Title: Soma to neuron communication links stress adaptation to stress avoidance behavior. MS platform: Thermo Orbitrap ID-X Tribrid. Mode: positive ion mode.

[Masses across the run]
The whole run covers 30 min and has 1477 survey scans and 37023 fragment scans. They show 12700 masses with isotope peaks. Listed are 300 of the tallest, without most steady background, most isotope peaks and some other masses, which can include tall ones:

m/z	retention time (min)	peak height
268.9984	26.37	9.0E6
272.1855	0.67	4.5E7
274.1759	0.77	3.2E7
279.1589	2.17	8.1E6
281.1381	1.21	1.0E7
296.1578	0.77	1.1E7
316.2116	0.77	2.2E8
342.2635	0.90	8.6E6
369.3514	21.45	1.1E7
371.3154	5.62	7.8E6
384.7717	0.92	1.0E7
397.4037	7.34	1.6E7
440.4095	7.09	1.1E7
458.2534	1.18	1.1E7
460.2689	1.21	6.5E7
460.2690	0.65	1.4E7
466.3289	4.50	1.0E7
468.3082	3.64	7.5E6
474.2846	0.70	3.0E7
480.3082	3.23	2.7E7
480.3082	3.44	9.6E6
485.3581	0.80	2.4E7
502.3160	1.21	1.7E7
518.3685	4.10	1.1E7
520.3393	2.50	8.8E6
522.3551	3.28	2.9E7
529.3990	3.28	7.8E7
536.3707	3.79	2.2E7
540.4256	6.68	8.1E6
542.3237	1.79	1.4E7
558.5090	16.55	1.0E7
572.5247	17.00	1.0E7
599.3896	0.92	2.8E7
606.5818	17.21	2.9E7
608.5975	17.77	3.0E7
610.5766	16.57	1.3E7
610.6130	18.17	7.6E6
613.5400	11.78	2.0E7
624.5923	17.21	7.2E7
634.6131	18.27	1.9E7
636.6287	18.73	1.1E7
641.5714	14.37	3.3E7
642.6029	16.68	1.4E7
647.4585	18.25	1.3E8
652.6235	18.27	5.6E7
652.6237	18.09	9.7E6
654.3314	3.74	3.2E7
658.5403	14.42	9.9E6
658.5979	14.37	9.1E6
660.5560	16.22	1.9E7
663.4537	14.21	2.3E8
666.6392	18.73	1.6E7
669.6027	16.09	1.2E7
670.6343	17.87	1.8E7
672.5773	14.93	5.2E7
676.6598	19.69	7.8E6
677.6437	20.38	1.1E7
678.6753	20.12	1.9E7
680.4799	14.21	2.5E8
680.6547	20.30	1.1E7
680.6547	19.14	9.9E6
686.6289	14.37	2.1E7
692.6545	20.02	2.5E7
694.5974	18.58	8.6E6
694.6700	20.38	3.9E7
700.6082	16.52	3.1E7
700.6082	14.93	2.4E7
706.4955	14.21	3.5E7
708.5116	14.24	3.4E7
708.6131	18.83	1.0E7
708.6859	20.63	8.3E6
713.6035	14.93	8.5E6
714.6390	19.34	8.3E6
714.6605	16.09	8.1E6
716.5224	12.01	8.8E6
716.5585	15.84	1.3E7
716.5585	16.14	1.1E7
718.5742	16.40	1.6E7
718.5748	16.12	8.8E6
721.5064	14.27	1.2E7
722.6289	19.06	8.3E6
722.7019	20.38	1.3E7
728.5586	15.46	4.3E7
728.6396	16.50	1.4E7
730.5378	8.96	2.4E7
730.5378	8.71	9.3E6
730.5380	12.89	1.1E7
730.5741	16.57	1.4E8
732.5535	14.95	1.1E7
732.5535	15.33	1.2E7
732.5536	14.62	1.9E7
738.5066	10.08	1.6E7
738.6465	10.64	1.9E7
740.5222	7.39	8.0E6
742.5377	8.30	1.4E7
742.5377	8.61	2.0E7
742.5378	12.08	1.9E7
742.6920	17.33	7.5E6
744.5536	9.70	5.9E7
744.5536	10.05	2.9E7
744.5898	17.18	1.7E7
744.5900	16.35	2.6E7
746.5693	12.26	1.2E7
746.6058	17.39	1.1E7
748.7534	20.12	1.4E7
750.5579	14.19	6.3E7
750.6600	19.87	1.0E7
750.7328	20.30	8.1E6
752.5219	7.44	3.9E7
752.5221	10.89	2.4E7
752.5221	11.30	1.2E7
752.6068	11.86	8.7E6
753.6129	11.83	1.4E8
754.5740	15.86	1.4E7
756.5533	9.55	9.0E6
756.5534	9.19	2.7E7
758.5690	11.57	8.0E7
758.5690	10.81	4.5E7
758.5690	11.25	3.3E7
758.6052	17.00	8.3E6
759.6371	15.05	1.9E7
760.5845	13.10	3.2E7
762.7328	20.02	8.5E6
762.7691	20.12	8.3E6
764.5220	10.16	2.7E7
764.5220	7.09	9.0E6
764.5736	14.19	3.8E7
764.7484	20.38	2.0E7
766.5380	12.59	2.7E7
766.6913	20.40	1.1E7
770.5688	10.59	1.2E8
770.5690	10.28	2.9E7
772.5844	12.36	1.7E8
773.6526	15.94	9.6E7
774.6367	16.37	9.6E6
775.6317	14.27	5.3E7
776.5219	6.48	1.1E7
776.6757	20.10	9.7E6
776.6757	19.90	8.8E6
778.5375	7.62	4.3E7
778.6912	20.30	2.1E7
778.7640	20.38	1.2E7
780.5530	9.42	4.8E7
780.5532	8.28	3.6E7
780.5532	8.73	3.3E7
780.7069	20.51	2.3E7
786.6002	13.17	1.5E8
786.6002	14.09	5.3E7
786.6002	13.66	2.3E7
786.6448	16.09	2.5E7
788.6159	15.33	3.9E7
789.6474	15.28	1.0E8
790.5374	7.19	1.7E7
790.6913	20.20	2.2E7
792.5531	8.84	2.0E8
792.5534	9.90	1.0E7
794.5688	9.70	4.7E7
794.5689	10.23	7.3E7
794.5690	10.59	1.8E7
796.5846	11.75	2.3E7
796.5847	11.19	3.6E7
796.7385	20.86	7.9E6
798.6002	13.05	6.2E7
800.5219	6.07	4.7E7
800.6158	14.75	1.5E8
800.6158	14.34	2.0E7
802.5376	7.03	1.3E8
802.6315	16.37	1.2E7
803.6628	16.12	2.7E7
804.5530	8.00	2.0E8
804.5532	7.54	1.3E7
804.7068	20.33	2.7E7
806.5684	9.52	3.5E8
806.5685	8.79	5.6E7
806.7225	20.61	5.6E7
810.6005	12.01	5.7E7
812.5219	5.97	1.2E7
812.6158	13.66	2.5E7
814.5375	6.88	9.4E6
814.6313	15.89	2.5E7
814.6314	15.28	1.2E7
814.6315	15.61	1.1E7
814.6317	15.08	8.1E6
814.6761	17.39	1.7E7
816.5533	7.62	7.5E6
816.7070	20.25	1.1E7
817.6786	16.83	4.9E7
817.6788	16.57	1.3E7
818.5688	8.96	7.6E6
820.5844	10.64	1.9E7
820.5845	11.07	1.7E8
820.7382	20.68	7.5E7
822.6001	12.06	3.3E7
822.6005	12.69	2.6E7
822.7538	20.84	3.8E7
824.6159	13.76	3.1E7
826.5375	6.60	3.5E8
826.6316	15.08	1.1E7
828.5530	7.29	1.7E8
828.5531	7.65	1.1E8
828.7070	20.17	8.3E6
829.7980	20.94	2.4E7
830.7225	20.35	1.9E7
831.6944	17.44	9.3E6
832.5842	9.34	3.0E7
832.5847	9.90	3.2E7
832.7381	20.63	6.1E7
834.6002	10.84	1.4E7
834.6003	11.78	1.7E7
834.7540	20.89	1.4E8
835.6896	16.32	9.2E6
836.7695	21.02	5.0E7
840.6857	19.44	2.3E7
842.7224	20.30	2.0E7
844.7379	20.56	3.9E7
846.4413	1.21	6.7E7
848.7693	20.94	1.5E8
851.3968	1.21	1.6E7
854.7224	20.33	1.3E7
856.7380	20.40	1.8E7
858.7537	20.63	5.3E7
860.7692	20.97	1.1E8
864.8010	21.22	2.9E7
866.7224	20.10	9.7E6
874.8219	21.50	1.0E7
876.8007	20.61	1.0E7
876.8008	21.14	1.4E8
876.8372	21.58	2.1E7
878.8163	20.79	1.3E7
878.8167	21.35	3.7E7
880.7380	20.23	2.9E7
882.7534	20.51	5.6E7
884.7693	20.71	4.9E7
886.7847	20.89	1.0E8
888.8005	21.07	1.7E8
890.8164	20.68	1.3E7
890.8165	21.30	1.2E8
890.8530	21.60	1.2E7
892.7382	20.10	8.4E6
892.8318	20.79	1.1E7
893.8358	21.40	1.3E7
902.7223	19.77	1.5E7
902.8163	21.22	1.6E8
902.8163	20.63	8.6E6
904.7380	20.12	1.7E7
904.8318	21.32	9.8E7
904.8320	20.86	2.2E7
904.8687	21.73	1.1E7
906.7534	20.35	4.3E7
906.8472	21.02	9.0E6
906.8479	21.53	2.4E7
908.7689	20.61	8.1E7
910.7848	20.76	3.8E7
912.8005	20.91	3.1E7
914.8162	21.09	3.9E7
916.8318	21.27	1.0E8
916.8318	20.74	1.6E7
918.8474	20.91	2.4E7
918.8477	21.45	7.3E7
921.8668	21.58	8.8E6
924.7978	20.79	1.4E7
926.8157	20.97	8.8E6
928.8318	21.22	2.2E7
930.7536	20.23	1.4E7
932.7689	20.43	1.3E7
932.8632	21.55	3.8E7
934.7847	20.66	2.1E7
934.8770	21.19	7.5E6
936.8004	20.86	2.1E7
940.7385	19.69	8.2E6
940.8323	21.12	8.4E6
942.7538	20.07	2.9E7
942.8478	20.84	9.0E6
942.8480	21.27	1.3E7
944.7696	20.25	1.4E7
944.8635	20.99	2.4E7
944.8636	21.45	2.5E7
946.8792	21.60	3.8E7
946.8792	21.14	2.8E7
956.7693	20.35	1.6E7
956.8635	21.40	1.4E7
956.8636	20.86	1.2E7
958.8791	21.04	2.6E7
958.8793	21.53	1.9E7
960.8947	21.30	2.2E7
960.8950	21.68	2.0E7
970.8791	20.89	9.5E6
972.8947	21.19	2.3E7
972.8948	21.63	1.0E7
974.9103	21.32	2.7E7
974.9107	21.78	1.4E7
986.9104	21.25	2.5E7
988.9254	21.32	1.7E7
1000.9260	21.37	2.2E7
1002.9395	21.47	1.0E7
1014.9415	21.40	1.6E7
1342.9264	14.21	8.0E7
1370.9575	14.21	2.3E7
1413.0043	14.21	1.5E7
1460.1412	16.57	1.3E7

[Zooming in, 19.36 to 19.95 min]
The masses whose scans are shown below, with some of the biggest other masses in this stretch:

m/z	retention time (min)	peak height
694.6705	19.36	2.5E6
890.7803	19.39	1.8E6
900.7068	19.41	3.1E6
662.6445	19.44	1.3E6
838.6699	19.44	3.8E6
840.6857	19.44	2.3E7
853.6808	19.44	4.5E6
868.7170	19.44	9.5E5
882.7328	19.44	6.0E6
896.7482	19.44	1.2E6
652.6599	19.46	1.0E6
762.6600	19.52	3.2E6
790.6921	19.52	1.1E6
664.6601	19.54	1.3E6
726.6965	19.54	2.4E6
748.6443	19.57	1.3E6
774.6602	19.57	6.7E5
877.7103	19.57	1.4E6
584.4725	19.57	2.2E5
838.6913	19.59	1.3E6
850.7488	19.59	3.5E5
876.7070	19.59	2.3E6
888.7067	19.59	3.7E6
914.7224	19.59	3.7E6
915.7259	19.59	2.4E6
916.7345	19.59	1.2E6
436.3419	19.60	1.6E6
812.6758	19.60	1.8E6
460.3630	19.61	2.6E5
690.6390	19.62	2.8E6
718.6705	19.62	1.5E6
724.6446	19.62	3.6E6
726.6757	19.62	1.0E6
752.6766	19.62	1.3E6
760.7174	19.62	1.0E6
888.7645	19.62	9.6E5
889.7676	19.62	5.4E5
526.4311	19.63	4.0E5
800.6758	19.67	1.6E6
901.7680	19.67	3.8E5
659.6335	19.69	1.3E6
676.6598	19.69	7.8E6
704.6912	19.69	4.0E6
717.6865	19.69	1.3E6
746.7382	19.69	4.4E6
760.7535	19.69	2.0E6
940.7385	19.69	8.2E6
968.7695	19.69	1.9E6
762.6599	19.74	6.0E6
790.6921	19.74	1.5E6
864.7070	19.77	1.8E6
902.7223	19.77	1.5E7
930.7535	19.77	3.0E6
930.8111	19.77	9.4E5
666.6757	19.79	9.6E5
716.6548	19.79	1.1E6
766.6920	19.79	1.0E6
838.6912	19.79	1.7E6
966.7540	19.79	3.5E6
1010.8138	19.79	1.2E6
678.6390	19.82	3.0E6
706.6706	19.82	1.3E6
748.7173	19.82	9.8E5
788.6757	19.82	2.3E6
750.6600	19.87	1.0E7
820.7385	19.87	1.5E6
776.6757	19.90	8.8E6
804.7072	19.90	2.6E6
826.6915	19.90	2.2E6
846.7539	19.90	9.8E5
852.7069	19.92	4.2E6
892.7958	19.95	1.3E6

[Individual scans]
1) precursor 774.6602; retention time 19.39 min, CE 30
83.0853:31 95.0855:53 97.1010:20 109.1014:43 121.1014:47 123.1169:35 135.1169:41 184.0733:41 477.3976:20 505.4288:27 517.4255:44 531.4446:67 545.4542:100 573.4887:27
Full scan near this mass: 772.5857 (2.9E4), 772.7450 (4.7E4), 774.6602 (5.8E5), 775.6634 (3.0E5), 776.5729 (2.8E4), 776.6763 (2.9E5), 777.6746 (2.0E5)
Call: Low-mass fragments fit 135.1169 C10H15+, 123.1169 C9H15+, 121.1014 C9H13+, 109.1014 C8H13+, 97.1010 C7H13+, 95.0855 C7H11+, 83.0853 C6H11+.

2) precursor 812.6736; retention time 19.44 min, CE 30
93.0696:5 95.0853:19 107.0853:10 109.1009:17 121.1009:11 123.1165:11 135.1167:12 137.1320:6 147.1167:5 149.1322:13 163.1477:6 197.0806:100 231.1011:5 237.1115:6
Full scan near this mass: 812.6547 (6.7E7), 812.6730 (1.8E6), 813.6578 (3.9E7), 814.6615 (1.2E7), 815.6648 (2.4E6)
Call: Ion C51H90NO6+, likely [M+NH4]+ of C51H86O6; structure open. Confidence 0.90.
Peak formulas, by exact mass: 93.0696 = C7H9+; 95.0853 = C7H11+; 107.0853 = C8H11+; 109.1009 = C8H13+; 121.1009 = C9H13+; 123.1165 = C9H15+; 135.1167 = C10H15+; 137.1320 = C10H17+; 147.1167 = C11H15+; 149.1322 = C11H17+; 163.1477 = C12H19+; 197.0806 = C10H13O4+; 231.1011 = C14H15O3+; 237.1115 = C13H17O4+

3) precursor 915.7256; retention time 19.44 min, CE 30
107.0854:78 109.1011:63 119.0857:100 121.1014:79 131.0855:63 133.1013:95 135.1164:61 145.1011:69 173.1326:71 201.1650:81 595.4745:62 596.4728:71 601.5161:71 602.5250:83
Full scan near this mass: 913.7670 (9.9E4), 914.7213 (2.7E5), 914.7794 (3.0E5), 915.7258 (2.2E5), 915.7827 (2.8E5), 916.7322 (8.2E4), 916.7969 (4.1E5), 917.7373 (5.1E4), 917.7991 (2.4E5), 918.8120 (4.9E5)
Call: Tentative composition C59H96NO6+. What was isolated is the M+1 isotope of that ion. Confidence 0.74. The spectrum may be mixed.

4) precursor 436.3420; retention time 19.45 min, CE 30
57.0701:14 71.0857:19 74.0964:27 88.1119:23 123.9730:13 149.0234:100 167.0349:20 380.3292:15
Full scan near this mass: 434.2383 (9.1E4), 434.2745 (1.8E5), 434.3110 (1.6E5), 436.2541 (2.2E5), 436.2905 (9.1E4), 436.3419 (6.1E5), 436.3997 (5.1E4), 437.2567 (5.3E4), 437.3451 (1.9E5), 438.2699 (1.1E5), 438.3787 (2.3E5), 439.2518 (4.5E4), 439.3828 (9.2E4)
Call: Ion formula C26H46NO4+; adduct and structure open. Confidence 1.00.
Peak formulas, by exact mass: 57.0701 = C4H9+; 71.0857 = C5H11+; 149.0234 = C8H5O3+

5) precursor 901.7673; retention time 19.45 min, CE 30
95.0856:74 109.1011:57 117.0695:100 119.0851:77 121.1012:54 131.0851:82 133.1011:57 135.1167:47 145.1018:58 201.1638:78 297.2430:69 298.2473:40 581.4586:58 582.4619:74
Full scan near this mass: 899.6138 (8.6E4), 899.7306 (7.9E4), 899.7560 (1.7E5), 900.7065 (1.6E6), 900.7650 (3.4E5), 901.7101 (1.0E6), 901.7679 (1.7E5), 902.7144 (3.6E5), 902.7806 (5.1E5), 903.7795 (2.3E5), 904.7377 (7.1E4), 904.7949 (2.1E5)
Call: Ion formula C56H102NO7+; adduct and structure open. Confidence 0.92. Likely class: Glycerolipids. What was isolated is the M+1 isotope of that ion. The spectrum may be mixed.

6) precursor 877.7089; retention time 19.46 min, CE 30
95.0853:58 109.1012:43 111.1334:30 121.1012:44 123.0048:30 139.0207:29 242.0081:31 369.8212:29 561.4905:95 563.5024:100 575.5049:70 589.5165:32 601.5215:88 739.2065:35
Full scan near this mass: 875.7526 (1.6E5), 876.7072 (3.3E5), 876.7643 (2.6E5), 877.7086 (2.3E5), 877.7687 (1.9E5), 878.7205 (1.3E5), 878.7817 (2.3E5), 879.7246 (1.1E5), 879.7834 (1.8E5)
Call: Ion formula C56H94NO6+; adduct and structure open. Confidence 0.98. Likely class: Glycerolipids. What was isolated is the M+1 isotope of that ion.

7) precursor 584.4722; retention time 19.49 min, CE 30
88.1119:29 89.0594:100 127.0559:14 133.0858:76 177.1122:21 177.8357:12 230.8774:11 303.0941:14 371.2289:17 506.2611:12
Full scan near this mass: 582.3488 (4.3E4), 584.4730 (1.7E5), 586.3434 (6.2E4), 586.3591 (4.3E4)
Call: Ion formula C30H66NO9+; adduct and structure open. Confidence 0.97. Likely class: Organooxygen compounds.
Peak formulas, by exact mass: 89.0594 = C4H9O2+; 133.0858 = C6H13O3+; 177.1122 = C8H17O4+

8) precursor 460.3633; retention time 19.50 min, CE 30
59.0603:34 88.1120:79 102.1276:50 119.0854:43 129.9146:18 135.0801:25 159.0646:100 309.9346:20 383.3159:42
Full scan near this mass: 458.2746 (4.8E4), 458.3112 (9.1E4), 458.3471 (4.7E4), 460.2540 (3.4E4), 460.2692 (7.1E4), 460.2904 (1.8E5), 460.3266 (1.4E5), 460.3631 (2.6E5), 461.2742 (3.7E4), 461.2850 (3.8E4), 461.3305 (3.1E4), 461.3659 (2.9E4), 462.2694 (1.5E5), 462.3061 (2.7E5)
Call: Ion formula C25H50NO6+; adduct and structure open. Confidence 0.96.
Peak formulas, by exact mass: 119.0854 = C9H11+; 135.0801 = C9H11O+; 159.0646 = C7H11O4+; 383.3159 = C23H43O4+ (C2H7NO2 lost)

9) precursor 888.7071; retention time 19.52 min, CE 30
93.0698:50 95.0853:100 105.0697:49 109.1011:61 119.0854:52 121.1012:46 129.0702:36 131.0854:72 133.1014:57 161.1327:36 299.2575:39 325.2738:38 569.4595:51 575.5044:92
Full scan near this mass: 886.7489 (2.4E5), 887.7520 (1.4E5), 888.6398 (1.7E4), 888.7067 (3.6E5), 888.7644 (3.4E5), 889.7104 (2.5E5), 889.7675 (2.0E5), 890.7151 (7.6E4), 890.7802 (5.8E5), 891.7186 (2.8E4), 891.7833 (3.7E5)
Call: Ion formula C57H94NO6+; adduct and structure open. Confidence 1.00. Likely class: Glycerolipids.
Peak formulas, by exact mass: 93.0698 = C7H9+; 95.0853 = C7H11+; 105.0697 = C8H9+; 109.1011 = C8H13+; 119.0854 = C9H11+; 121.1012 = C9H13+; 129.0702 = C10H9+; 131.0854 = C10H11+; 133.1014 = C10H13+; 161.1327 = C12H17+; 299.2575 = C18H35O3+; 325.2738 = C20H37O3+; 569.4595 = C40H59NO+•; 575.5044 = C40H65NO+•

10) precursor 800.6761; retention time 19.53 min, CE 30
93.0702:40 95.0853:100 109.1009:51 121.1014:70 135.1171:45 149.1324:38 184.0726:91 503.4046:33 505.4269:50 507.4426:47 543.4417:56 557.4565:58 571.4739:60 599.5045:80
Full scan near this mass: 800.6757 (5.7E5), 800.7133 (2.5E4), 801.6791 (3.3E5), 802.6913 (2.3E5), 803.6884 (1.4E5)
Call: The ion is best explained as C50H90NO6+.
Peak formulas, by exact mass: 93.0702 = C7H9+; 95.0853 = C7H11+; 109.1009 = C8H13+; 121.1014 = C9H13+; 135.1171 = C10H15+; 149.1324 = C11H17+; 507.4426 = C35H57NO+•; 557.4565 = C36H61O4+

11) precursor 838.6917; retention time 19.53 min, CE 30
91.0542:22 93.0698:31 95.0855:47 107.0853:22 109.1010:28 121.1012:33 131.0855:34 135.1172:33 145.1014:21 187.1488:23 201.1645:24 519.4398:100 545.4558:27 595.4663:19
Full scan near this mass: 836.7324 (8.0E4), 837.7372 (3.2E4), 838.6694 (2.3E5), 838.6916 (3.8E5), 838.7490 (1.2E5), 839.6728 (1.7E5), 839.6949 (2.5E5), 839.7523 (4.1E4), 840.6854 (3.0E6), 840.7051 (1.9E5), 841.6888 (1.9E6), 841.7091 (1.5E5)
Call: Ion C53H92NO6+, likely [M+NH4]+ of C53H88O6; structure open. Confidence 0.97. Likely class: Glycerolipids.
Peak formulas, by exact mass: 91.0542 = C7H7+; 93.0698 = C7H9+; 95.0855 = C7H11+; 107.0853 = C8H11+; 109.1010 = C8H13+; 121.1012 = C9H13+; 131.0855 = C10H11+; 135.1172 = C10H15+; 145.1014 = C11H13+; 519.4398 = C33H59O4+; 545.4558 = C35H61O4+

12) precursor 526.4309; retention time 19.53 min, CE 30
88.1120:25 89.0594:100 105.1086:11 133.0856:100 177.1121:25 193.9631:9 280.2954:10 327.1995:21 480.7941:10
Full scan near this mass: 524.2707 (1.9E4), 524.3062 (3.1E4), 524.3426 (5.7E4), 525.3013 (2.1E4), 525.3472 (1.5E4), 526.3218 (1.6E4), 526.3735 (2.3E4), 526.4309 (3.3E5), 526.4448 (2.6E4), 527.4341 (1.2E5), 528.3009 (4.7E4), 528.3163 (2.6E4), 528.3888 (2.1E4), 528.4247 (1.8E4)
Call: Ion formula C27H60NO8+; adduct and structure open. Confidence 0.99.

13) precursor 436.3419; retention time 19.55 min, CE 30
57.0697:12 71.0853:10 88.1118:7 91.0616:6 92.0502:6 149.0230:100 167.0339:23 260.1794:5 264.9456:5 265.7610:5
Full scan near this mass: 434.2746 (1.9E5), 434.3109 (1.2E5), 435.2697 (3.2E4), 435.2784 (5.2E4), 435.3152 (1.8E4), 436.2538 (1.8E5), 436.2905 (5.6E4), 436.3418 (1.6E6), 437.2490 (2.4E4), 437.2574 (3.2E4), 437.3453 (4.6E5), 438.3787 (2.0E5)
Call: Ion C26H46NO4+, likely [M+NH4]+ of C26H42O4; structure open. Confidence 0.94.
Peak formulas, by exact mass: 57.0697 = C4H9+; 71.0853 = C5H11+; 149.0230 = C8H5O3+; 167.0339 = C8H7O4+

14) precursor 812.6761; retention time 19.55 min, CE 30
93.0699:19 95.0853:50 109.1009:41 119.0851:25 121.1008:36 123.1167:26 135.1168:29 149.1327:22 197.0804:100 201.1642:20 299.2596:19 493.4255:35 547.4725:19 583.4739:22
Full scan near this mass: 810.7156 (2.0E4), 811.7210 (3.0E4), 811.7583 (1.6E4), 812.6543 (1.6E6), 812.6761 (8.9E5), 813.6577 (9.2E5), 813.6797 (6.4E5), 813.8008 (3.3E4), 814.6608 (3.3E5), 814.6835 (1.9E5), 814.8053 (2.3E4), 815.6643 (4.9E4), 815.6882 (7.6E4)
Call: Tentative composition C51H90NO6+.
Peak formulas, by exact mass: 93.0699 = C7H9+; 95.0853 = C7H11+; 109.1009 = C8H13+; 119.0851 = C9H11+; 121.1008 = C9H13+; 123.1167 = C9H15+; 135.1168 = C10H15+; 149.1327 = C11H17+; 197.0804 = C10H13O4+; 201.1642 = C15H21+; 299.2596 = C21H33N+•; 493.4255 = C31H57O4+; 547.4725 = C35H63O4+

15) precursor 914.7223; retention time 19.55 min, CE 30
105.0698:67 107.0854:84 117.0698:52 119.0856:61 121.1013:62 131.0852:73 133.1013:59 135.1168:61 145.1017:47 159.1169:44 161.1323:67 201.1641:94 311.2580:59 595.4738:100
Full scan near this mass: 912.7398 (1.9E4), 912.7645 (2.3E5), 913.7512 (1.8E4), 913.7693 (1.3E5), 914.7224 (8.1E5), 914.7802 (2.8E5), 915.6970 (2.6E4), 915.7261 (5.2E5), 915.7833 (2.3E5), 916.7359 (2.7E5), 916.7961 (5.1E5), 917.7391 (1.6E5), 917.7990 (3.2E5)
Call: Ion formula C59H96NO6+; adduct and structure open. Confidence 1.00. Likely class: Glycerolipids.
Peak formulas, by exact mass: 105.0698 = C8H9+; 107.0854 = C8H11+; 117.0698 = C9H9+; 119.0856 = C9H11+; 121.1013 = C9H13+; 131.0852 = C10H11+; 133.1013 = C10H13+; 135.1168 = C10H15+; 145.1017 = C11H13+; 159.1169 = C12H15+; 161.1323 = C12H17+; 201.1641 = C15H21+; 311.2580 = C19H35O3+; 595.4738 = C42H61NO+•

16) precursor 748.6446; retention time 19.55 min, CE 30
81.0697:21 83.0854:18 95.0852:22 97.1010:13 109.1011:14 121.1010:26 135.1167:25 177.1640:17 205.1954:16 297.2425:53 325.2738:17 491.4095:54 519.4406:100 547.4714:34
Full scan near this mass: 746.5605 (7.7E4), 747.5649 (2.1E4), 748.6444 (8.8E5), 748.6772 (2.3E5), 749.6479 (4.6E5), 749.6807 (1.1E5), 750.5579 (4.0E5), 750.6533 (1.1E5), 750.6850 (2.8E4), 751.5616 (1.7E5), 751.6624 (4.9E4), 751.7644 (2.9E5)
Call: triacylglycerol; TG 43:3; C46H82O6; [M+NH4]+. Sum composition; the individual chains are not resolved.
Peak formulas, by exact mass: 81.0697 = C6H9+; 83.0854 = C6H11+; 95.0852 = C7H11+; 97.1010 = C7H13+; 109.1011 = C8H13+; 121.1010 = C9H13+; 135.1167 = C10H15+; 177.1640 = C13H21+; 205.1954 = C15H25+; 297.2425 = C18H33O3+; 325.2738 = C20H37O3+; 491.4095 = C31H55O4+; 519.4406 = C33H59O4+; 547.4714 = C35H63O4+

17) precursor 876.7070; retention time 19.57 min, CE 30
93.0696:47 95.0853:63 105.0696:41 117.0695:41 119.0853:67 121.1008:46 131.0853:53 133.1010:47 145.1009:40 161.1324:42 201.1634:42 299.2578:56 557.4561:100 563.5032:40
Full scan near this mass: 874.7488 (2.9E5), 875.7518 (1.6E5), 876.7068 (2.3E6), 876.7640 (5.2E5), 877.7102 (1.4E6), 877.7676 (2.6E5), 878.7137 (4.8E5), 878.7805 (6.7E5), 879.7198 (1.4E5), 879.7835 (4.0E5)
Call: Ion C56H94NO6+, likely [M+NH4]+ of C56H90O6; structure open. Confidence 0.99. Likely class: Glycerolipids.
Peak formulas, by exact mass: 93.0696 = C7H9+; 95.0853 = C7H11+; 105.0696 = C8H9+; 117.0695 = C9H9+; 119.0853 = C9H11+; 121.1008 = C9H13+; 131.0853 = C10H11+; 133.1010 = C10H13+; 145.1009 = C11H13+; 161.1324 = C12H17+; 201.1634 = C15H21+; 299.2578 = C18H35O3+; 557.4561 = C36H61O4+; 563.5032 = C36H67O4+

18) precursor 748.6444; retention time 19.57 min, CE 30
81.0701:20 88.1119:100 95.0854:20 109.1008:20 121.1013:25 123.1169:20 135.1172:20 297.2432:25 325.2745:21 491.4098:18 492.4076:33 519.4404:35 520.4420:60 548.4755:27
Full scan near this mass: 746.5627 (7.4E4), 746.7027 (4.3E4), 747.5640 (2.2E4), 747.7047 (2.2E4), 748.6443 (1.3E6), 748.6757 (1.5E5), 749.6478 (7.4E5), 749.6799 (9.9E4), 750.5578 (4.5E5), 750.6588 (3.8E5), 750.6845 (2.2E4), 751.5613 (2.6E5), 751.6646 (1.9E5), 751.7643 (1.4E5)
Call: Ion formula C46H86NO6+; adduct and structure open. Confidence 1.00. Likely class: Glycerolipids.
Peak formulas, by exact mass: 81.0701 = C6H9+; 95.0854 = C7H11+; 109.1008 = C8H13+; 121.1013 = C9H13+; 123.1169 = C9H15+; 135.1172 = C10H15+; 491.4098 = C31H55O4+; 519.4404 = C33H59O4+

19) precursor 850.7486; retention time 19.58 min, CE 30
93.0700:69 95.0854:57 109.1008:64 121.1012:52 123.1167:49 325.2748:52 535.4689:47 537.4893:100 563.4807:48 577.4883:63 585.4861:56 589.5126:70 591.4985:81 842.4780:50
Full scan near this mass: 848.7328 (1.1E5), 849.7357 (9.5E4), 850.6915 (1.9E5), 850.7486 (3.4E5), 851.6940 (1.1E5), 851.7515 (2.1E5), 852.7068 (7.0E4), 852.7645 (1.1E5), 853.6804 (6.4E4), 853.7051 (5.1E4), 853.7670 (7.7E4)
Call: Tentative composition C52H100NO7+.

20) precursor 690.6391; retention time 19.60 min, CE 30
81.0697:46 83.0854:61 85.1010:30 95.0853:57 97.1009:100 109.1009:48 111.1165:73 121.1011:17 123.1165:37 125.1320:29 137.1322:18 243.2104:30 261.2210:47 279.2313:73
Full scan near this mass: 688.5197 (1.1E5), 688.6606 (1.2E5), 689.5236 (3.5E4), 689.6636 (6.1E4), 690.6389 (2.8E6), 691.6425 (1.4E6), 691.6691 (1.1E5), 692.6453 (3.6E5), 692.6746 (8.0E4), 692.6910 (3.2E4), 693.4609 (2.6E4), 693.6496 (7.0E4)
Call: Ion formula C44H84NO4+; adduct and structure open. Confidence 0.91.
Peak formulas, by exact mass: 81.0697 = C6H9+; 83.0854 = C6H11+; 85.1010 = C6H13+; 95.0853 = C7H11+; 97.1009 = C7H13+; 109.1009 = C8H13+; 111.1165 = C8H15+; 121.1011 = C9H13+; 123.1165 = C9H15+; 125.1320 = C9H17+; 137.1322 = C10H17+; 243.2104 = C18H27+; 261.2210 = C18H29O+; 279.2313 = C18H31O2+

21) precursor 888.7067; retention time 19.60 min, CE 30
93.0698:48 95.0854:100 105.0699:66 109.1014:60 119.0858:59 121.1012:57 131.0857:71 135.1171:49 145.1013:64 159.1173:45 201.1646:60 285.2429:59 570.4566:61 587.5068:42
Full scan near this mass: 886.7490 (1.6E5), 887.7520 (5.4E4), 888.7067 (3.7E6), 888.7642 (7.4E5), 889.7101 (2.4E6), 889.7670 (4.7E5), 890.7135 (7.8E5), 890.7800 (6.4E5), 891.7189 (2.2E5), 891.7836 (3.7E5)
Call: Ion formula C57H94NO6+; adduct and structure open. Confidence 0.98.
Peak formulas, by exact mass: 93.0698 = C7H9+; 95.0854 = C7H11+; 105.0699 = C8H9+; 109.1014 = C8H13+; 119.0858 = C9H11+; 121.1012 = C9H13+; 131.0857 = C10H11+; 135.1171 = C10H15+; 145.1013 = C11H13+; 159.1173 = C12H15+

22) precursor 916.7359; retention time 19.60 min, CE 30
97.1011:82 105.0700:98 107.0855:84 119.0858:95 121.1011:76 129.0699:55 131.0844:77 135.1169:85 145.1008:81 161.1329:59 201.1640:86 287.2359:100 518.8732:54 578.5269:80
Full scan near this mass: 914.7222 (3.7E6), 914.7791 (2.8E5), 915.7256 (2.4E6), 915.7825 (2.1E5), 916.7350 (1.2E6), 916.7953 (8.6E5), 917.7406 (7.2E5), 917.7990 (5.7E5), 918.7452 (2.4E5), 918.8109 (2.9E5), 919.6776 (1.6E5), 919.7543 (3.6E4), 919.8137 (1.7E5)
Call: Tentative composition C59H98NO6+. A better scan would help confirm this. Confidence 0.73.
Peak formulas, by exact mass: 97.1011 = C7H13+; 105.0700 = C8H9+; 107.0855 = C8H11+; 119.0858 = C9H11+; 121.1011 = C9H13+; 129.0699 = C10H9+; 131.0844 = C10H11+; 135.1169 = C10H15+; 145.1008 = C11H13+; 161.1329 = C12H17+; 201.1640 = C15H21+; 287.2359 = C20H31O+; 578.5269 = C40H68NO+

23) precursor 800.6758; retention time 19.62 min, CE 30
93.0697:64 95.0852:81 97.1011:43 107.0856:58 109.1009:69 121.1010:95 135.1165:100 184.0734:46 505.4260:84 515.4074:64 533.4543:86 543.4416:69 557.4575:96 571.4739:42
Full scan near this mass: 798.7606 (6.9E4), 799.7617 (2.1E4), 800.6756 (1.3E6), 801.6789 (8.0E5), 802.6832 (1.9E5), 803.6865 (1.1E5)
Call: The ion is best explained as C50H90NO6+.
Peak formulas, by exact mass: 93.0697 = C7H9+; 95.0852 = C7H11+; 97.1011 = C7H13+; 107.0856 = C8H11+; 109.1009 = C8H13+; 121.1010 = C9H13+; 135.1165 = C10H15+; 515.4074 = C33H55O4+; 533.4543 = C34H61O4+

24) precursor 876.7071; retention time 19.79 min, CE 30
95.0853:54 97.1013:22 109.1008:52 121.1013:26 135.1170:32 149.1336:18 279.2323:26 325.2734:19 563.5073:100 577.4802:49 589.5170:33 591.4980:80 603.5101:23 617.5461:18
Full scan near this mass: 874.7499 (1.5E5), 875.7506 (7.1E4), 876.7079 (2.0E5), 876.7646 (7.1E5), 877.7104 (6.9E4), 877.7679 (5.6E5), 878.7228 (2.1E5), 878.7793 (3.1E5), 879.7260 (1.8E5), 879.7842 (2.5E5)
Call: Tentative composition C56H94NO6+. Confidence 0.76. The spectrum may be mixed.
Peak formulas, by exact mass: 95.0853 = C7H11+; 97.1013 = C7H13+; 109.1008 = C8H13+; 121.1013 = C9H13+; 135.1170 = C10H15+; 279.2323 = C18H31O2+; 325.2734 = C20H37O3+; 577.4802 = C36H65O5+; 589.5170 = C38H69O4+; 591.4980 = C37H67O5+

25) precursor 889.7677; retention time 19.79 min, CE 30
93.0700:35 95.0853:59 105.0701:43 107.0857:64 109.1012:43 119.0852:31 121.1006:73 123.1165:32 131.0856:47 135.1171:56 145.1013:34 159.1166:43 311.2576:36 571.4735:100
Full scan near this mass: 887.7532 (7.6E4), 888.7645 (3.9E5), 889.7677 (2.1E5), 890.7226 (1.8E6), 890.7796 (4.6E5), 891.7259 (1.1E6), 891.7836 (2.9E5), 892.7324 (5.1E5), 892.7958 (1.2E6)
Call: Low-mass fragments fit 159.1166 C12H15+, 145.1013 C11H13+, 131.0856 C10H11+, 123.1165 C9H15+, 121.1006 C9H13+, 119.0852 C9H11+, 109.1012 C8H13+, 107.0857 C8H11+, 105.0701 C8H9+, 95.0853 C7H11+, 93.0700 C7H9+.

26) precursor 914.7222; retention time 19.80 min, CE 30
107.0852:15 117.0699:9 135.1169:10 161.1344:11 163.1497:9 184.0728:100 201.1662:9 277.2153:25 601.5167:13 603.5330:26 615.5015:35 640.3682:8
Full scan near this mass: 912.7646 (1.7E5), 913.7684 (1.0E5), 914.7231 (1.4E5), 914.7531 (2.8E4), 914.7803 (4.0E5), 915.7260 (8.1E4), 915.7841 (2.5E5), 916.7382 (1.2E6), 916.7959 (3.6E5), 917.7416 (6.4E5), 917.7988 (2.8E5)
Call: Low-mass fragments fit 135.1169 C10H15+, 117.0699 C9H9+, 107.0852 C8H11+. The spectrum may be mixed.

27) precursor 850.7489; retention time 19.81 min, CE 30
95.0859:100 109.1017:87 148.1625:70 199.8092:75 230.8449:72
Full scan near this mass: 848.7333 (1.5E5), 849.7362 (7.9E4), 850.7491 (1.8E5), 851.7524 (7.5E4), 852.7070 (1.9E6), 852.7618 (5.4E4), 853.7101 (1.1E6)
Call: A weak lead: HexCer 46:1;O2, C52H101NO8, [M+H-H2O]+. Much of the strong signal is not assigned to this ion.

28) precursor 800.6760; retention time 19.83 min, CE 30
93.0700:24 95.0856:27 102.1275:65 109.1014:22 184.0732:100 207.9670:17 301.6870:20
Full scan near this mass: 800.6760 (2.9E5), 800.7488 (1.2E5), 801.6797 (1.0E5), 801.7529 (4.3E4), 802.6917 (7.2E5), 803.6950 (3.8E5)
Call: Low-mass fragments fit 109.1014 C8H13+, 102.1275 C6H16N+, 95.0856 C7H11+, 93.0700 C7H9+.

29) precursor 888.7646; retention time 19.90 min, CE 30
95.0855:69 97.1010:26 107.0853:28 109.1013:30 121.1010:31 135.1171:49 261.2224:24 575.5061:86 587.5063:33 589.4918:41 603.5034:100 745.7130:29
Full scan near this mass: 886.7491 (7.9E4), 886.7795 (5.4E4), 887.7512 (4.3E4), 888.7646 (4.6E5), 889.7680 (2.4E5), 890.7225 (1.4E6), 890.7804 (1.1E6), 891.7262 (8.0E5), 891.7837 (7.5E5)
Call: Low-mass fragments fit 121.1010 C9H13+, 109.1013 C8H13+, 107.0853 C8H11+, 97.1010 C7H13+, 95.0855 C7H11+.

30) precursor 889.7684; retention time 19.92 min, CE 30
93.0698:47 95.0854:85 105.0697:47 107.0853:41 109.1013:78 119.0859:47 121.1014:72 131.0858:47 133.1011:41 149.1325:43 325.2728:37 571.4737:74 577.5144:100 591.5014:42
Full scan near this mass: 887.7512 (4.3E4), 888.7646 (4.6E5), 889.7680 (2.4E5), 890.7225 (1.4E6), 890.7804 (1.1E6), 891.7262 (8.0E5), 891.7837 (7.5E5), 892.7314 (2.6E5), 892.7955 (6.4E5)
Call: Low-mass fragments fit 149.1325 C11H17+, 133.1011 C10H13+, 109.1013 C8H13+, 107.0853 C8H11+, 105.0697 C8H9+, 95.0854 C7H11+, 93.0698 C7H9+.

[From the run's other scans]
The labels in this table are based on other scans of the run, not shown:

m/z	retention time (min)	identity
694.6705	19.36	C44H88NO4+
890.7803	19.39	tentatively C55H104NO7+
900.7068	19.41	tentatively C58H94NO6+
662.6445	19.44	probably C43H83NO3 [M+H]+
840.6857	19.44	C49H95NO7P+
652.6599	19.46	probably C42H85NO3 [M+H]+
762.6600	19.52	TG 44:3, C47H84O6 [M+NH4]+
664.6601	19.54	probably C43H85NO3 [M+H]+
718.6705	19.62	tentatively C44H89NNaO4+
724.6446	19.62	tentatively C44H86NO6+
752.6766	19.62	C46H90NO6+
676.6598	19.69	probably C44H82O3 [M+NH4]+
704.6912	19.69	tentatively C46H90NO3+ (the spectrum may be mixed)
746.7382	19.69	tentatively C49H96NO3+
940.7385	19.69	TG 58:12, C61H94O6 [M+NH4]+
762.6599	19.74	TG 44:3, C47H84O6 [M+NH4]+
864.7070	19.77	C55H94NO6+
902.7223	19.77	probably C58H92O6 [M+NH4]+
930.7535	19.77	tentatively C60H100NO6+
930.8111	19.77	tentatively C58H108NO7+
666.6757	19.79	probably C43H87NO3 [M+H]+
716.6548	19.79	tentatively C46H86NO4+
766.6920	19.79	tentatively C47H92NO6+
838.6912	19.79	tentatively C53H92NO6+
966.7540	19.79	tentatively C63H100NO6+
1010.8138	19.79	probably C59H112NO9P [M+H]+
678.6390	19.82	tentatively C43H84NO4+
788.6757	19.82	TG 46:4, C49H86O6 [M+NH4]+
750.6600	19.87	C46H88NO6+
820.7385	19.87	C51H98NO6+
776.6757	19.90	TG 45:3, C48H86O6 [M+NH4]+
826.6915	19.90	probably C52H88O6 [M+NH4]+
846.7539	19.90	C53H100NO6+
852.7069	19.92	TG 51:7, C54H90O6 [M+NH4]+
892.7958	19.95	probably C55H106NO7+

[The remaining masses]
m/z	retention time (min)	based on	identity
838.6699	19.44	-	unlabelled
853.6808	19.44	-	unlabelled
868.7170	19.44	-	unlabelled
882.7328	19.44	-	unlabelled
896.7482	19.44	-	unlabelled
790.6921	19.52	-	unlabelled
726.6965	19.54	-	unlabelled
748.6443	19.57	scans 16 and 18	TG 43:3, C46H82O6 [M+NH4]+
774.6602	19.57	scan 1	unlabelled
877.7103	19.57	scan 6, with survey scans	probably an isotope peak of 876.7070
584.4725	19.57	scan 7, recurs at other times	C30H66NO9+ (perhaps background, or a peak's tail)
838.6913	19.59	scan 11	probably C53H88O6 [M+NH4]+
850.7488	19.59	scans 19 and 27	tentatively HexCer 46:1;O2, C52H101NO8 [M+H-H2O]+ (the spectrum may be mixed)
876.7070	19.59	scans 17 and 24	probably C56H90O6 [M+NH4]+
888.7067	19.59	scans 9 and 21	C57H94NO6+
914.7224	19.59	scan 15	C59H96NO6+
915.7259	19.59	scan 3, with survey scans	probably an isotope peak of 914.7224
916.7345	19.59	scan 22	tentatively C59H98NO6+
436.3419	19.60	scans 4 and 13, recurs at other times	probably C26H42O4 [M+NH4]+ (perhaps background, or a peak's tail)
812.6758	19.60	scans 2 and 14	probably C51H86O6 [M+NH4]+
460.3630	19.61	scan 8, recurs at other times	C25H50NO6+ (perhaps background, or a peak's tail)
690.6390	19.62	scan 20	C44H84NO4+
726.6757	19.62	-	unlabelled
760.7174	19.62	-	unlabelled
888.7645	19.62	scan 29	unlabelled
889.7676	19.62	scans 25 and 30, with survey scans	probably an isotope peak of 888.7645
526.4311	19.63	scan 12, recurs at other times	C27H60NO8+ (perhaps background, or a peak's tail)
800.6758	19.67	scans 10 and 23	C50H90NO6+
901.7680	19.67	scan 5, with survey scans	probably an isotope peak of 900.7648
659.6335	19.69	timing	probably [M+H]+ of the molecule that gives 676.6598 (C44H82O3)
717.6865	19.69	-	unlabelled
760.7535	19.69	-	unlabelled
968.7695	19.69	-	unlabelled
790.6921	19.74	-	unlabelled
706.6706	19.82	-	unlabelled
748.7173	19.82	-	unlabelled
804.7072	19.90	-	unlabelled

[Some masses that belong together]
- At 19.69 min, 2 masses probably come from one molecule, C44H82O3: 676.6598 [M+NH4]+ and 659.6335 [M+H]+.